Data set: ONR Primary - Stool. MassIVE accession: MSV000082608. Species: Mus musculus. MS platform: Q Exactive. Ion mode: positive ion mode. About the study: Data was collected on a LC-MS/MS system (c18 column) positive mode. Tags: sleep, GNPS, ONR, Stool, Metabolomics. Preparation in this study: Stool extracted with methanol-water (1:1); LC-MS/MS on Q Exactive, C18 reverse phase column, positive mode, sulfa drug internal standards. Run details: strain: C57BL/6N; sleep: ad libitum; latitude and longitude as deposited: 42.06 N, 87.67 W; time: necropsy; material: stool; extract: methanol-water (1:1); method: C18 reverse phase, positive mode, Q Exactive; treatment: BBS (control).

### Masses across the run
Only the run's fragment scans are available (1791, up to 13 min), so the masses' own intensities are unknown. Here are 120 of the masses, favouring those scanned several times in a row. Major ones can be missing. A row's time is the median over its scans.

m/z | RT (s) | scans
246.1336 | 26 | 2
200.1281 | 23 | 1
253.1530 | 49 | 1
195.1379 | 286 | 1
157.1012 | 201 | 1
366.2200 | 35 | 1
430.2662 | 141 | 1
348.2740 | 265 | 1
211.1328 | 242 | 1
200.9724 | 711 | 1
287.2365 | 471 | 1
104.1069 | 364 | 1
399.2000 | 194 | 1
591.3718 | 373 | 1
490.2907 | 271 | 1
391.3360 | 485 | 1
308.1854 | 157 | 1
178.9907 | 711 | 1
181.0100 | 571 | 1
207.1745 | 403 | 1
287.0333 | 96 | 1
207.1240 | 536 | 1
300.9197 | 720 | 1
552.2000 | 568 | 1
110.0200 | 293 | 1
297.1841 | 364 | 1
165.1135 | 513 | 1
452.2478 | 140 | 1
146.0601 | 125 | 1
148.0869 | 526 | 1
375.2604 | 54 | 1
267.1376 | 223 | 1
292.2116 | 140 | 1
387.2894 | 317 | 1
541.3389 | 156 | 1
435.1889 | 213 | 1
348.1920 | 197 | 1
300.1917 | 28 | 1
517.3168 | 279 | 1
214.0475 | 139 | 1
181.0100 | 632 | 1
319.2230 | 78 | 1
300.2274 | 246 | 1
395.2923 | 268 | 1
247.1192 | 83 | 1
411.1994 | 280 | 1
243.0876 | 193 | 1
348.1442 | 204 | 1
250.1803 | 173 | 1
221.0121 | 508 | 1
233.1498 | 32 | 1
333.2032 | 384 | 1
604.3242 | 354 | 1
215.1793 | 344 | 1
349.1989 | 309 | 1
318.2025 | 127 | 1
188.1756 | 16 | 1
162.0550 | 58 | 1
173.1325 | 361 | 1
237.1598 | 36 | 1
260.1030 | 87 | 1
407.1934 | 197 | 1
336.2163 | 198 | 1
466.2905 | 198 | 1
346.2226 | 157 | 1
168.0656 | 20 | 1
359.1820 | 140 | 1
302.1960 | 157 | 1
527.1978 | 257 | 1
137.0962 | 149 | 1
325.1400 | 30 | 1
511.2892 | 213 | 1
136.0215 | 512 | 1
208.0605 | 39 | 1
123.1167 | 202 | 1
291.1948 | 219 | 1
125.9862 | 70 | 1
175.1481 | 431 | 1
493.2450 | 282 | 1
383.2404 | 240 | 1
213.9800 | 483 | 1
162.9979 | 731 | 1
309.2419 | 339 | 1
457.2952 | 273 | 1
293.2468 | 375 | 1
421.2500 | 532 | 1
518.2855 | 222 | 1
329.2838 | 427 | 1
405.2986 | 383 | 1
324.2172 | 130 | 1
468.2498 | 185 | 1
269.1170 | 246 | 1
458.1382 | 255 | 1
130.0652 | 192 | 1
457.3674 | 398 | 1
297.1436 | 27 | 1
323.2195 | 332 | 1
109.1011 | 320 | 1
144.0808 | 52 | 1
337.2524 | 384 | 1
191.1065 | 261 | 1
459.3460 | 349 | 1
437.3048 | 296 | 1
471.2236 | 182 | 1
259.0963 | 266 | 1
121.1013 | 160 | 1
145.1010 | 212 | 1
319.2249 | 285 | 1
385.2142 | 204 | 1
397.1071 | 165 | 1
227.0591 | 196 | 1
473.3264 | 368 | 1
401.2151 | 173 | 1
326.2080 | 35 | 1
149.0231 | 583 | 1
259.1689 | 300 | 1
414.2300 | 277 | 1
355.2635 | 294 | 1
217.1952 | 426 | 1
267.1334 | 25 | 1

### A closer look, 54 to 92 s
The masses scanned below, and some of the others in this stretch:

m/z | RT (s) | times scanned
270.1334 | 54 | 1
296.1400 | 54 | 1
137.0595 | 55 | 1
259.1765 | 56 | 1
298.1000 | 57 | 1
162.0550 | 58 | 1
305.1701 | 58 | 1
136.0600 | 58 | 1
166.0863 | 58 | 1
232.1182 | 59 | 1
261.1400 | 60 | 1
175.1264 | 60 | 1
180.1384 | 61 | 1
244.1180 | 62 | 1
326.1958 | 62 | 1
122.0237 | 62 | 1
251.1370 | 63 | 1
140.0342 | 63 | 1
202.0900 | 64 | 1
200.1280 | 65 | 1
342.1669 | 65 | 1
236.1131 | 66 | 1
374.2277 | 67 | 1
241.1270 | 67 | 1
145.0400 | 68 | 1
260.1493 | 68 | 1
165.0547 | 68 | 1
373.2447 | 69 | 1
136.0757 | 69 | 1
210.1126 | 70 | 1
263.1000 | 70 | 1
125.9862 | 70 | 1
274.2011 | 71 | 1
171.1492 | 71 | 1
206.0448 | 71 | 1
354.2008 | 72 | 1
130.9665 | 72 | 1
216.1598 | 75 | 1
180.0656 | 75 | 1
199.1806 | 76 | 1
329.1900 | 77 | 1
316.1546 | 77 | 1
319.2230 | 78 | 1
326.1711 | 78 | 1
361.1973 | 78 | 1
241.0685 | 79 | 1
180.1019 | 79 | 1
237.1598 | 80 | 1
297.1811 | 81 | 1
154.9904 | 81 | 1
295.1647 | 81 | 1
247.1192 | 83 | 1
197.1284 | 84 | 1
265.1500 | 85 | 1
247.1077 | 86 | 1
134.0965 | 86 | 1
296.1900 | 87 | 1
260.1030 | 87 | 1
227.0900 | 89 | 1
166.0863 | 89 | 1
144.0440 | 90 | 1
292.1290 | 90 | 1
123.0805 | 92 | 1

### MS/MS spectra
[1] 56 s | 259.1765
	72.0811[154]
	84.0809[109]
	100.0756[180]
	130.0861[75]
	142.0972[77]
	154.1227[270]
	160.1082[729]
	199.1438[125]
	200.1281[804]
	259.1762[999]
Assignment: Ion C11H23N4O3+, likely [M+H]+ of C11H22N4O3; structure open. Estimated probability 0.98. Likely class: Carboxylic acids and derivatives.
Possible structures for C11H22N4O3 [M+H]+ (probability): CC(C)C(NC(=O)CCCCNC(=N)N)C(=O)O (in silico): 19%; other: 81%
Peaks: 72.0811 C4H10N+ (C7H13N3O3 lost); 84.0809 C5H10N+ (C6H13N3O3 lost); 100.0756 C5H10NO+ (C6H13N3O2 lost); 130.0861 C6H12NO2+ (C5H11N3O lost); 142.0972 C6H12N3O+ (C5H11NO2 lost); 154.1227 C9H16NO+ (C2H7N3O2 lost); 160.1082 C6H14N3O2+ (C5H9NO lost); 199.1438 C10H19N2O2+ (CH4N2O lost); 200.1281 C10H18NO3+ (CH5N3 lost); 259.1762 C11H23N4O3+ (precursor)

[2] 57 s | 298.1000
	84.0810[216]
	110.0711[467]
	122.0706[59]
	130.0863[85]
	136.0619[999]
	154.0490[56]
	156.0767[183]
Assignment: Low-mass fragments fit 156.0767 C6H10N3O2+, 130.0863 C6H12NO2+, 122.0706 C6H8N3+, 110.0711 C5H8N3+, 84.0810 C5H10N+. Commonly read as 110.0711 (histidine immonium), 84.0810 (lysine or pipecolate immonium), though other structures fit.

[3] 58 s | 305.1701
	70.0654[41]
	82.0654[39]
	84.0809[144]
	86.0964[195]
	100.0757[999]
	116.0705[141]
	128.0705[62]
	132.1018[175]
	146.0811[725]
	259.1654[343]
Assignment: Ion C13H25N2O6+, likely [M+H]+ of C13H24N2O6; structure open. Estimated probability 1.00. Likely class: Carboxylic acids and derivatives.
Possible structures for C13H24N2O6 [M+H]+ (probability): CCC(C)C(NC(=O)C(NC(C)C(=O)O)C(C)O)C(=O)O (in silico): 5%; CCC(C)C(NC(=O)C(C)NC(C(=O)O)C(C)O)C(=O)O (in silico): 5%; other: 90%
Peaks: 70.0654 C4H8N+; 84.0809 C5H10N+; 86.0964 C5H12N+; 100.0757 C5H10NO+; 116.0705 C5H10NO2+ (C8H15NO4 lost); 128.0705 C6H10NO2+ (C7H15NO4 lost); 132.1018 C6H14NO2+ (C7H11NO4 lost); 146.0811 C6H12NO3+ (C7H13NO3 lost); 259.1654 C12H23N2O4+ (CH2O2 lost)

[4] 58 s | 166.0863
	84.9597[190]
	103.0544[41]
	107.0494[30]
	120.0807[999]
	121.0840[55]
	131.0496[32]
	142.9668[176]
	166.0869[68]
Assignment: Ion formula C9H12NO2+; adduct and structure open. Estimated probability 1.00. Likely class: Carboxylic acids and derivatives.
Peaks: 103.0544 C8H7+ (CH5NO2 lost); 120.0807 C8H10N+ (CH2O2 lost); 166.0869 C9H12NO2+ (precursor)

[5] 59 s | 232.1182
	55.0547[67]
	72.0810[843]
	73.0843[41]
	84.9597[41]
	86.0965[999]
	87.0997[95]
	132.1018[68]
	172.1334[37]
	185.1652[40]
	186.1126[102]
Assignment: Ion C10H18NO5+, likely [M+H]+ of C10H17NO5; structure open. Estimated probability 0.98. Likely class: Carboxylic acids and derivatives.
Peaks: 55.0547 C4H7+ (C6H11NO5 lost); 72.0810 C4H10N+ (C6H8O5 lost); 86.0965 C5H12N+ (C5H6O5 lost); 132.1018 C6H14NO2+ (C4H4O3 lost); 186.1126 C9H16NO3+ (CH2O2 lost)

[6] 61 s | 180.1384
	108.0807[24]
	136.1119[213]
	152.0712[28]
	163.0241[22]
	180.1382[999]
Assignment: Ion formula C11H18NO+; adduct and structure open. Estimated probability 0.98.
Peaks: 108.0807 C7H10N+ (C4H8O lost); 136.1119 C9H14N+ (C2H4O lost); 180.1382 C11H18NO+ (precursor)

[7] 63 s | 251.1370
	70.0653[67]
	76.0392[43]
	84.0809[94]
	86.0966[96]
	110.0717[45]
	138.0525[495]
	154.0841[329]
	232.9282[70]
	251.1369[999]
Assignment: Ion C11H20N2NaO3+, likely [M+Na]+ of C11H20N2O3; structure open. Estimated probability 0.97. Likely class: Carboxylic acids and derivatives.
Possible structures for C11H20N2O3 [M+Na]+ (probability): Leucylproline, CC(C)CC(N)C(=O)N1CCCC1C(=O)O: 19%; H-Ile-Pro-OH, CCC(C)C(N)C(=O)N1CCCC1C(=O)O: 13%; Pro-ile, CCC(C)C(NC(=O)C1CCCN1)C(=O)O: 5%; other: 63%
Peaks: 70.0653 C4H8N+ (C7H12NNaO3 lost); 76.0392 C2H6NO2+ (C9H14NNaO lost); 84.0809 C5H10N+ (C6H10NNaO3 lost); 86.0966 C5H12N+ (C6H8NNaO3 lost); 138.0525 C5H9NNaO2+ (C6H11NO lost); 154.0841 C6H13NNaO2+ (C5H7NO lost); 251.1369 C11H20N2NaO3+ (precursor)

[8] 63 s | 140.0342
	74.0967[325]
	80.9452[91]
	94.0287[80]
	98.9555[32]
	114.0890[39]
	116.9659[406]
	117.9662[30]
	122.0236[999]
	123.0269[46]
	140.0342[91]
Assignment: Ion C6H6NO3+, likely [M+H]+ of C6H5NO3; structure open. Estimated probability 0.92.
Possible structures for C6H5NO3 [M+H]+ (probability): 2-hydroxy-2H-pyridine-5-carboxylic acid, O=C(O)C1=C=NC(O)C=C1: 6%; 5-formyl-1H-pyrrole-2-carboxylic acid, O=Cc1ccc(C(=O)O)[nH]1: 5%; other: 89%
Peaks: 94.0287 C5H4NO+ (CH2O2 lost); 122.0236 C6H4NO2+ (H2O lost); 140.0342 C6H6NO3+ (precursor)

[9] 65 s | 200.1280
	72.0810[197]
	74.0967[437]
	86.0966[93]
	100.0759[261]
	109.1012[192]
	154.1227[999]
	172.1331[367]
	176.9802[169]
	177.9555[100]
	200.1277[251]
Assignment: Ion formula C10H18NO3+; adduct and structure open. Estimated probability 1.00. Likely class: Carboxylic acids and derivatives.
Peaks: 72.0810 C4H10N+ (C6H8O3 lost); 74.0967 C4H12N+ (C6H6O3 lost); 86.0966 C5H12N+ (C5H6O3 lost); 100.0759 C5H10NO+ (C5H8O2 lost); 109.1012 C8H13+ (C2H5NO3 lost); 154.1227 C9H16NO+ (CH2O2 lost); 172.1331 C9H18NO2+ (CO lost); 200.1277 C10H18NO3+ (precursor)

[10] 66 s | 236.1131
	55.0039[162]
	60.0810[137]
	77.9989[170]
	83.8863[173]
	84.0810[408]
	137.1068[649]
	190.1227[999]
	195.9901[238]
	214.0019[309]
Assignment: Neutral losses: C6H8O6 to 60.0810. Low-mass fragments fit 137.1068 C8H13N2+, 84.0810 C5H10N+, 60.0810 C3H10N+. Commonly read as 84.0810 (lysine or pipecolate immonium), though other structures fit.

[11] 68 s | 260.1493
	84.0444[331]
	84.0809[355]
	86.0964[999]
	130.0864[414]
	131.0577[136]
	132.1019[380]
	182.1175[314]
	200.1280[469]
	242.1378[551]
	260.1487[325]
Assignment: Ion C12H22NO5+, likely [M+H]+ of C12H21NO5; structure open. Estimated probability 0.95. Likely class: Carboxylic acids and derivatives.
Peaks: 84.0444 C4H6NO+ (C8H16O4 lost); 84.0809 C5H10N+ (C7H12O5 lost); 86.0964 C5H12N+ (C7H10O5 lost); 130.0864 C6H12NO2+ (C6H10O3 lost); 132.1019 C6H14NO2+ (C6H8O3 lost); 182.1175 C10H16NO2+ (C2H6O3 lost); 200.1280 C10H18NO3+ (C2H4O2 lost); 242.1378 C12H20NO4+ (H2O lost); 260.1487 C12H22NO5+ (precursor)

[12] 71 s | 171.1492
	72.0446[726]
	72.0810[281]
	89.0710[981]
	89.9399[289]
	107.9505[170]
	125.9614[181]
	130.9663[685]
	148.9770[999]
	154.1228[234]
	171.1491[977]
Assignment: Tentative composition C9H19N2O+. Estimated probability 0.86.
Peaks: 72.0446 C3H6NO+ (C6H13N lost); 72.0810 C4H10N+ (C5H9NO lost); 89.0710 C3H9N2O+ (C6H10 lost); 154.1228 C9H16NO+ (NH3 lost); 171.1491 C9H19N2O+ (precursor)

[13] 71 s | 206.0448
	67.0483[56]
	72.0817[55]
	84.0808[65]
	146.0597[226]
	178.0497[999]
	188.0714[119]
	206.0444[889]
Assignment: [M+H]+ of C10H7NO4, probably xanthurenic acid, O=C(O)c1cc(O)c2cccc(O)c2n1. Estimated probability 0.73. Likely class: Quinolines and derivatives.
Possible structures for C10H7NO4 [M+H]+ (probability): xanthurenic acid, O=C(O)c1cc(O)c2cccc(O)c2n1: 73%; other: 27%
Peaks: 178.0497 C9H8NO3+ (CO lost); 206.0444 C10H8NO4+ (precursor)

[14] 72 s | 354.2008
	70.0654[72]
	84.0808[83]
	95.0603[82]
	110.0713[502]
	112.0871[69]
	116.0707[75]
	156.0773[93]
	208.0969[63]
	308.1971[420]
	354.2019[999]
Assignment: Ion C17H28N3O5+, likely [M+H]+ of C17H27N3O5; structure open. Estimated probability 0.89. Likely class: Carboxylic acids and derivatives.
Possible structures for C17H27N3O5 [M+H]+ (probability): O=C(O)CCCCCCCCCC(=O)NC(Cc1cnc[nH]1)C(=O)O (in silico): 18%; CCCCCC1OC(O)CC1n1cnc(CC(NC(C)=O)C(=O)O)c1: 3%; other: 79%
Peaks: 70.0654 C4H8N+; 84.0808 C5H10N+; 95.0603 C5H7N2+; 110.0713 C5H8N3+; 112.0871 C5H10N3+; 116.0707 C5H10NO2+; 156.0773 C6H10N3O2+ (C11H18O3 lost); 208.0969 C11H14NO3+ (C6H14N2O2 lost); 308.1971 C16H26N3O3+ (CH2O2 lost); 354.2019 C17H28N3O5+ (precursor)

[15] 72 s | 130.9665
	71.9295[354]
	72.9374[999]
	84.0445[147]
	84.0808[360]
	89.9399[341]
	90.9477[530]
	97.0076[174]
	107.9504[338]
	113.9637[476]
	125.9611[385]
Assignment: Likely inorganic or metal-containing ion. Estimated probability 0.80.

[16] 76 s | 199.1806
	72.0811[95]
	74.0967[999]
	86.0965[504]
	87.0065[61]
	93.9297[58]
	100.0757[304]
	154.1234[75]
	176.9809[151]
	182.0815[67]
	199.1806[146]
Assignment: Ion formula C11H23N2O+; adduct and structure open. This scan alone may not settle the call. Estimated probability 0.92.
Peaks: 72.0811 C4H10N+ (C7H13NO lost); 74.0967 C4H12N+ (C7H11NO lost); 86.0965 C5H12N+ (C6H11NO lost); 100.0757 C5H10NO+ (C6H13N lost); 154.1234 C9H16NO+ (C2H7N lost); 199.1806 C11H23N2O+ (precursor)

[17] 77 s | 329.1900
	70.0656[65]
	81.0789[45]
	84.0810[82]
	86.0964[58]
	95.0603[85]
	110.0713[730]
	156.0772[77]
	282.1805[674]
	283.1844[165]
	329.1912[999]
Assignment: Tentative composition C15H26N3O5+. The selected precursor is its M+1 isotope peak. Estimated probability 0.58.

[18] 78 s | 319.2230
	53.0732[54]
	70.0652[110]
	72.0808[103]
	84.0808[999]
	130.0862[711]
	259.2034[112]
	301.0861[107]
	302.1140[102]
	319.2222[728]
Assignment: Ion C15H31N2O5+, likely [M+H]+ of C15H30N2O5; structure open. Estimated probability 0.90. Likely class: Carboxylic acids and derivatives.
Possible structures for C15H30N2O5 [M+H]+ (probability): Pegvaliase, COCCOCCCCCC(=O)NCCCCC(N)C(=O)O: 35%; other: 65%
Peaks: 70.0652 C4H8N+; 72.0808 C4H10N+; 84.0808 C5H10N+; 130.0862 C6H12NO2+ (C9H19NO3 lost); 319.2222 C15H31N2O5+ (precursor)

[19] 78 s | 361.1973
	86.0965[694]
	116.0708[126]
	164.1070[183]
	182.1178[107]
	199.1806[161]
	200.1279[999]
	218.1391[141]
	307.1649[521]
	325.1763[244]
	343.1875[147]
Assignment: Ion C16H29N2O7+, likely [M+H]+ of C16H28N2O7; structure open. Estimated probability 0.87. Likely class: Carboxylic acids and derivatives.
Peaks: 86.0965 C5H12N+; 116.0708 C5H10NO2+; 164.1070 C10H14NO+ (C6H15NO6 lost); 182.1178 C10H16NO2+ (C6H13NO5 lost); 199.1806 C11H23N2O+ (C5H6O6 lost); 200.1279 C10H18NO3+ (C6H11NO4 lost); 218.1391 C10H20NO4+ (C6H9NO3 lost); 307.1649 C16H23N2O4+ (3 H2O lost); 325.1763 C16H25N2O5+ (2 H2O lost); 343.1875 C16H27N2O6+ (H2O lost)

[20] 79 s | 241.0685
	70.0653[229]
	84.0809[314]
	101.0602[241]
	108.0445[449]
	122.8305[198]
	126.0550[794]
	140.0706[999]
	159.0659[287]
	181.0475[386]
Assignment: Neutral losses: C2H4O2 to 181.0475. Low-mass fragments fit 108.0445 C6H6NO+, 101.0602 C5H9O2+, 70.0653 C4H8N+. Commonly read as 70.0653 (proline immonium), though other structures fit.

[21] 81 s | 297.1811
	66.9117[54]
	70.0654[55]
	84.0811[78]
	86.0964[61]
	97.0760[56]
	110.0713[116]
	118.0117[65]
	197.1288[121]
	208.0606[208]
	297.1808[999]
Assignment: Tentative composition C15H25N2O4+. This scan alone may not settle the call.

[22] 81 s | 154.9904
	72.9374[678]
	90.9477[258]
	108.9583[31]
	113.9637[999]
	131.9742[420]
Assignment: Likely inorganic or metal-containing ion. Estimated probability 0.80.

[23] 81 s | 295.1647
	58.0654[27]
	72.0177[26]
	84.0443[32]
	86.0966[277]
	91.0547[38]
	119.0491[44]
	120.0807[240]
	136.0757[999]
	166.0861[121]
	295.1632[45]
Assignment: Neutral formula C15H22N2O4 ([M+H]+); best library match H-Tyr-Leu-OH, SMILES CC(C)CC(NC(=O)C(N)Cc1ccc(O)cc1)C(=O)O. Stereochemistry is not determined. Belongs to Organic acids and derivatives > Carboxylic acids and derivatives.
Peaks: 84.0443 C4H6NO+; 86.0966 C5H12N+; 91.0547 C7H7+; 119.0491 C8H7O+ (C7H16N2O3 lost); 120.0807 C8H10N+ (C7H13NO4 lost); 136.0757 C8H10NO+ (C7H13NO3 lost); 166.0861 C9H12NO2+ (C6H11NO2 lost); 295.1632 C15H23N2O4+ (precursor)

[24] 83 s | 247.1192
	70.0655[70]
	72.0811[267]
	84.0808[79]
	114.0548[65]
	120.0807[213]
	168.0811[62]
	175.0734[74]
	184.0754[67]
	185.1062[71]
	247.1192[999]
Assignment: Ranked ion formulas (unconfirmed): C12H15N4O2+, score 0.87. Top candidate: [M+H]+ of C12H14N4O2. Assuming C12H15N4O2+: peaks explained: 120.0807 C8H10N+, 114.0548 C5H8NO2+, 84.0808 C5H10N+, 72.0811 C4H10N+, 70.0655 C4H8N+.

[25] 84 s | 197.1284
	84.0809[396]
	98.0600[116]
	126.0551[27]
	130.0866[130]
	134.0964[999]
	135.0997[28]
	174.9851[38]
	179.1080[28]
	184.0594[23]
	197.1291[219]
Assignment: [M+H]+ of C10H16N2O2, probably alpha-Amino-1H-pyrrole-1-hexanoic acid, NC(CCCCn1cccc1)C(=O)O. Estimated probability 0.71. Likely class: Carboxylic acids and derivatives.
Possible structures for C10H16N2O2 [M+H]+ (probability): alpha-Amino-1H-pyrrole-1-hexanoic acid, NC(CCCCn1cccc1)C(=O)O: 71%; other: 29%
Peaks: 84.0809 C5H10N+ (C5H7NO2 lost); 98.0600 C5H8NO+ (C5H9NO lost); 130.0866 C6H12NO2+ (*CCCCC(N)C(=O)O); 134.0964 C9H12N+ (CH5NO2 lost); 197.1291 C10H17N2O2+ (precursor)

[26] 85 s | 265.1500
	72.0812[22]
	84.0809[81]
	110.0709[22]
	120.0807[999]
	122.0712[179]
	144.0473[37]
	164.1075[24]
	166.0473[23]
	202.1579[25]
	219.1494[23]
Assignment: Low-mass fragments fit 122.0712 C6H8N3+, 120.0807 C8H10N+, 84.0809 C5H10N+. Commonly read as 120.0807 (phenylalanine immonium), though other structures fit.

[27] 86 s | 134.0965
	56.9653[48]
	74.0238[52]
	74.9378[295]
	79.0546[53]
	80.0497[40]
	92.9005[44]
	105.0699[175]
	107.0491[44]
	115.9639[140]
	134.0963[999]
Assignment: Ion formula C9H12N+; adduct and structure open. Possibly formed in the source.

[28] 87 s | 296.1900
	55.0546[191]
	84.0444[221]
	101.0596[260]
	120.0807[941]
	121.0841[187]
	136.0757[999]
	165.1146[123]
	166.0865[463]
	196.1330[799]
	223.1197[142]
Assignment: Low-mass fragments fit 120.0807 C8H10N+, 84.0444 C4H6NO+, 55.0546 C4H7+. Commonly read as 120.0807 (phenylalanine immonium), 84.0444 (glutamate or glutamine fragment), though other structures fit.

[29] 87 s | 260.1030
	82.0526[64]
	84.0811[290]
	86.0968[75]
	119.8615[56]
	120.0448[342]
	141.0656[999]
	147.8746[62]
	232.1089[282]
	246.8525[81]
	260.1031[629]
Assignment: Best formula C13H13N3O3 as [M+H]+; not identified further.
Peaks: 84.0811 C5H10N+ (C8H4N2O3 lost); 120.0448 C7H6NO+ (C6H8N2O2 lost); 141.0656 C6H9N2O2+ (C7H5NO lost); 232.1089 C12H14N3O2+ (CO lost); 260.1031 C13H14N3O3+ (precursor)

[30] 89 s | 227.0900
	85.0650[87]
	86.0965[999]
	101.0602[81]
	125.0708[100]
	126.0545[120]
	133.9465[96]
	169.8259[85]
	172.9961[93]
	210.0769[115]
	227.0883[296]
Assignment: Low-mass fragments fit 125.0708 C6H9N2O+, 101.0602 C5H9O2+, 85.0650 C5H9O+.

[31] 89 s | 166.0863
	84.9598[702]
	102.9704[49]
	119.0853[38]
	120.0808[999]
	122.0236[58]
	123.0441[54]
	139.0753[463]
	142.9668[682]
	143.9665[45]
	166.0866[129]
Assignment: [M+H]+ of C9H11NO2; a weak lead is Phenylalanine, NC(Cc1ccccc1)C(=O)O or something close to it. Estimated probability 0.66. Likely class: Carboxylic acids and derivatives.
Possible structures for C9H11NO2 [M+H]+ (probability): Phenylalanine, NC(Cc1ccccc1)C(=O)O: 42%; other: 58%
Peaks: 120.0808 C8H10N+ (CH2O2 lost); 122.0236 C6H4NO2+ (C3H8 lost); 123.0441 C7H7O2+ (C2H5N lost); 139.0753 C8H11O2+ (HCN lost); 166.0866 C9H12NO2+ (precursor)

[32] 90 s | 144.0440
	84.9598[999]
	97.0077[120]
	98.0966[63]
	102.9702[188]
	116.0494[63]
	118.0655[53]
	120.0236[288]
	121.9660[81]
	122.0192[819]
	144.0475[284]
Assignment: Tentative composition C9H6NO+. This scan alone may not settle the call. Much of the strong signal is not assigned to this ion.

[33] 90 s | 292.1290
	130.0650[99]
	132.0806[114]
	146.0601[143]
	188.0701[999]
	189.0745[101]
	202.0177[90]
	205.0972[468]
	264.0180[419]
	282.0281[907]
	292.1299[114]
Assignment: Likely NC(CO)C(=O)NC(Cc1c[nH]c2ccccc12)C(=O)O or a close isomer (C14H17N3O4, [M+H]+). Estimated probability 0.72. Likely class: Carboxylic acids and derivatives.
Peaks: 130.0650 C9H8N+ (C5H10N2O4 lost); 132.0806 C9H10N+ (C5H8N2O4 lost); 146.0601 C9H8NO+ (C5H10N2O3 lost); 188.0701 C11H10NO2+ (C3H8N2O2 lost); 205.0972 C11H13N2O2+ (C3H5NO2 lost); 292.1299 C14H18N3O4+ (precursor)

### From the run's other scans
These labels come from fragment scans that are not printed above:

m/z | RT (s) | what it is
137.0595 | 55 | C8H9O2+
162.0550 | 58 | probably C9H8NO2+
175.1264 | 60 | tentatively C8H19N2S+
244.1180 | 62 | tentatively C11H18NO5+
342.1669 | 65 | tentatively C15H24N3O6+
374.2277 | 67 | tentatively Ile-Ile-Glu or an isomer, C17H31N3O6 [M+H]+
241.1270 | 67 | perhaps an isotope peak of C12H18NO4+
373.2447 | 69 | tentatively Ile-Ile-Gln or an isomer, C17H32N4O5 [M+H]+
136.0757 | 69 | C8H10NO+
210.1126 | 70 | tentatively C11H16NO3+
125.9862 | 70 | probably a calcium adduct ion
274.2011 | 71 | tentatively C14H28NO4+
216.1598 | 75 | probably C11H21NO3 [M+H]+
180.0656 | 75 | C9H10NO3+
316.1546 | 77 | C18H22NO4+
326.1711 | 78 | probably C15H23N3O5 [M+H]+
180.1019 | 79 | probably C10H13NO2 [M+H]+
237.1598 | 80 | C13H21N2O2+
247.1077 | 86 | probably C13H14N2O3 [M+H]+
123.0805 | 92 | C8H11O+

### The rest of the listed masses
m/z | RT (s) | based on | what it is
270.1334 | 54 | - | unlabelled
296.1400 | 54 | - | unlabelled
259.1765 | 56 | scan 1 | probably C11H22N4O3 [M+H]+
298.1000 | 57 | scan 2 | unlabelled
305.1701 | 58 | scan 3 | probably C13H24N2O6 [M+H]+
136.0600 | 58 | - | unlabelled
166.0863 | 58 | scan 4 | C9H12NO2+
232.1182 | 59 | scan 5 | probably C10H17NO5 [M+H]+
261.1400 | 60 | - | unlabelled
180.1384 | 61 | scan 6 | C11H18NO+
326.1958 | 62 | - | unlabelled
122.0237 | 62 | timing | probably [M+H-H2O]+ of the molecule that gives 140.0342 (C6H5NO3)
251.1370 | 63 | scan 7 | probably C11H20N2O3 [M+Na]+
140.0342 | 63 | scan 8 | probably C6H5NO3 [M+H]+
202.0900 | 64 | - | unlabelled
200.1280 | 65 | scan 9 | C10H18NO3+
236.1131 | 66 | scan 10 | unlabelled
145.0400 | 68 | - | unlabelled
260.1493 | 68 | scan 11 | probably C12H21NO5 [M+H]+
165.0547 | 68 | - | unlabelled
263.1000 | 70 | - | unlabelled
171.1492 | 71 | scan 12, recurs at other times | tentatively C9H19N2O+ (perhaps background, or a peak's tail)
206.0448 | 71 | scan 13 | likely xanthurenic acid, C10H7NO4 [M+H]+
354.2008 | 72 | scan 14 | probably C17H27N3O5 [M+H]+
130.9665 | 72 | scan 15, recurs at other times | probably an inorganic or metal-containing ion (perhaps background, or a peak's tail)
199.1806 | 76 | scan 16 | probably C11H23N2O+
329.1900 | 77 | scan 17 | perhaps an isotope peak of C15H26N3O5+
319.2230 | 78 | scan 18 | probably C15H30N2O5 [M+H]+
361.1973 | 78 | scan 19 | probably C16H28N2O7 [M+H]+
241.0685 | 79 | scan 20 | unlabelled
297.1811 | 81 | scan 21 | tentatively C15H25N2O4+
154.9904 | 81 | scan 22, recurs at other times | probably an inorganic or metal-containing ion (perhaps background, or a peak's tail)
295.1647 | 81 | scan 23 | putatively H-Tyr-Leu-OH or an isomer, C15H22N2O4 [M+H]+
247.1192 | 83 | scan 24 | unlabelled
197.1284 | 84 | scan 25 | likely alpha-Amino-1H-pyrrole-1-hexanoic acid, C10H16N2O2 [M+H]+
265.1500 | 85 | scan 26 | unlabelled
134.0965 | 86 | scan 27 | probably C9H12N+
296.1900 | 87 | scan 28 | unlabelled
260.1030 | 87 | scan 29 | probably C13H13N3O3 [M+H]+
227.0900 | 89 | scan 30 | unlabelled
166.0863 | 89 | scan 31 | tentatively Phenylalanine or an isomer, C9H11NO2 [M+H]+
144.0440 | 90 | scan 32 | tentatively C9H6NO+ (the spectrum may be mixed)
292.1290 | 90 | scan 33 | likely NC(CO)C(=O)NC(Cc1c[nH]c2ccccc12)C(=O)O or an isomer, C14H17N3O4 [M+H]+

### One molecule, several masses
- At 63 s, 2 masses probably come from one molecule, C6H5NO3: 140.0342 [M+H]+ and 122.0237 [M+H-H2O]+.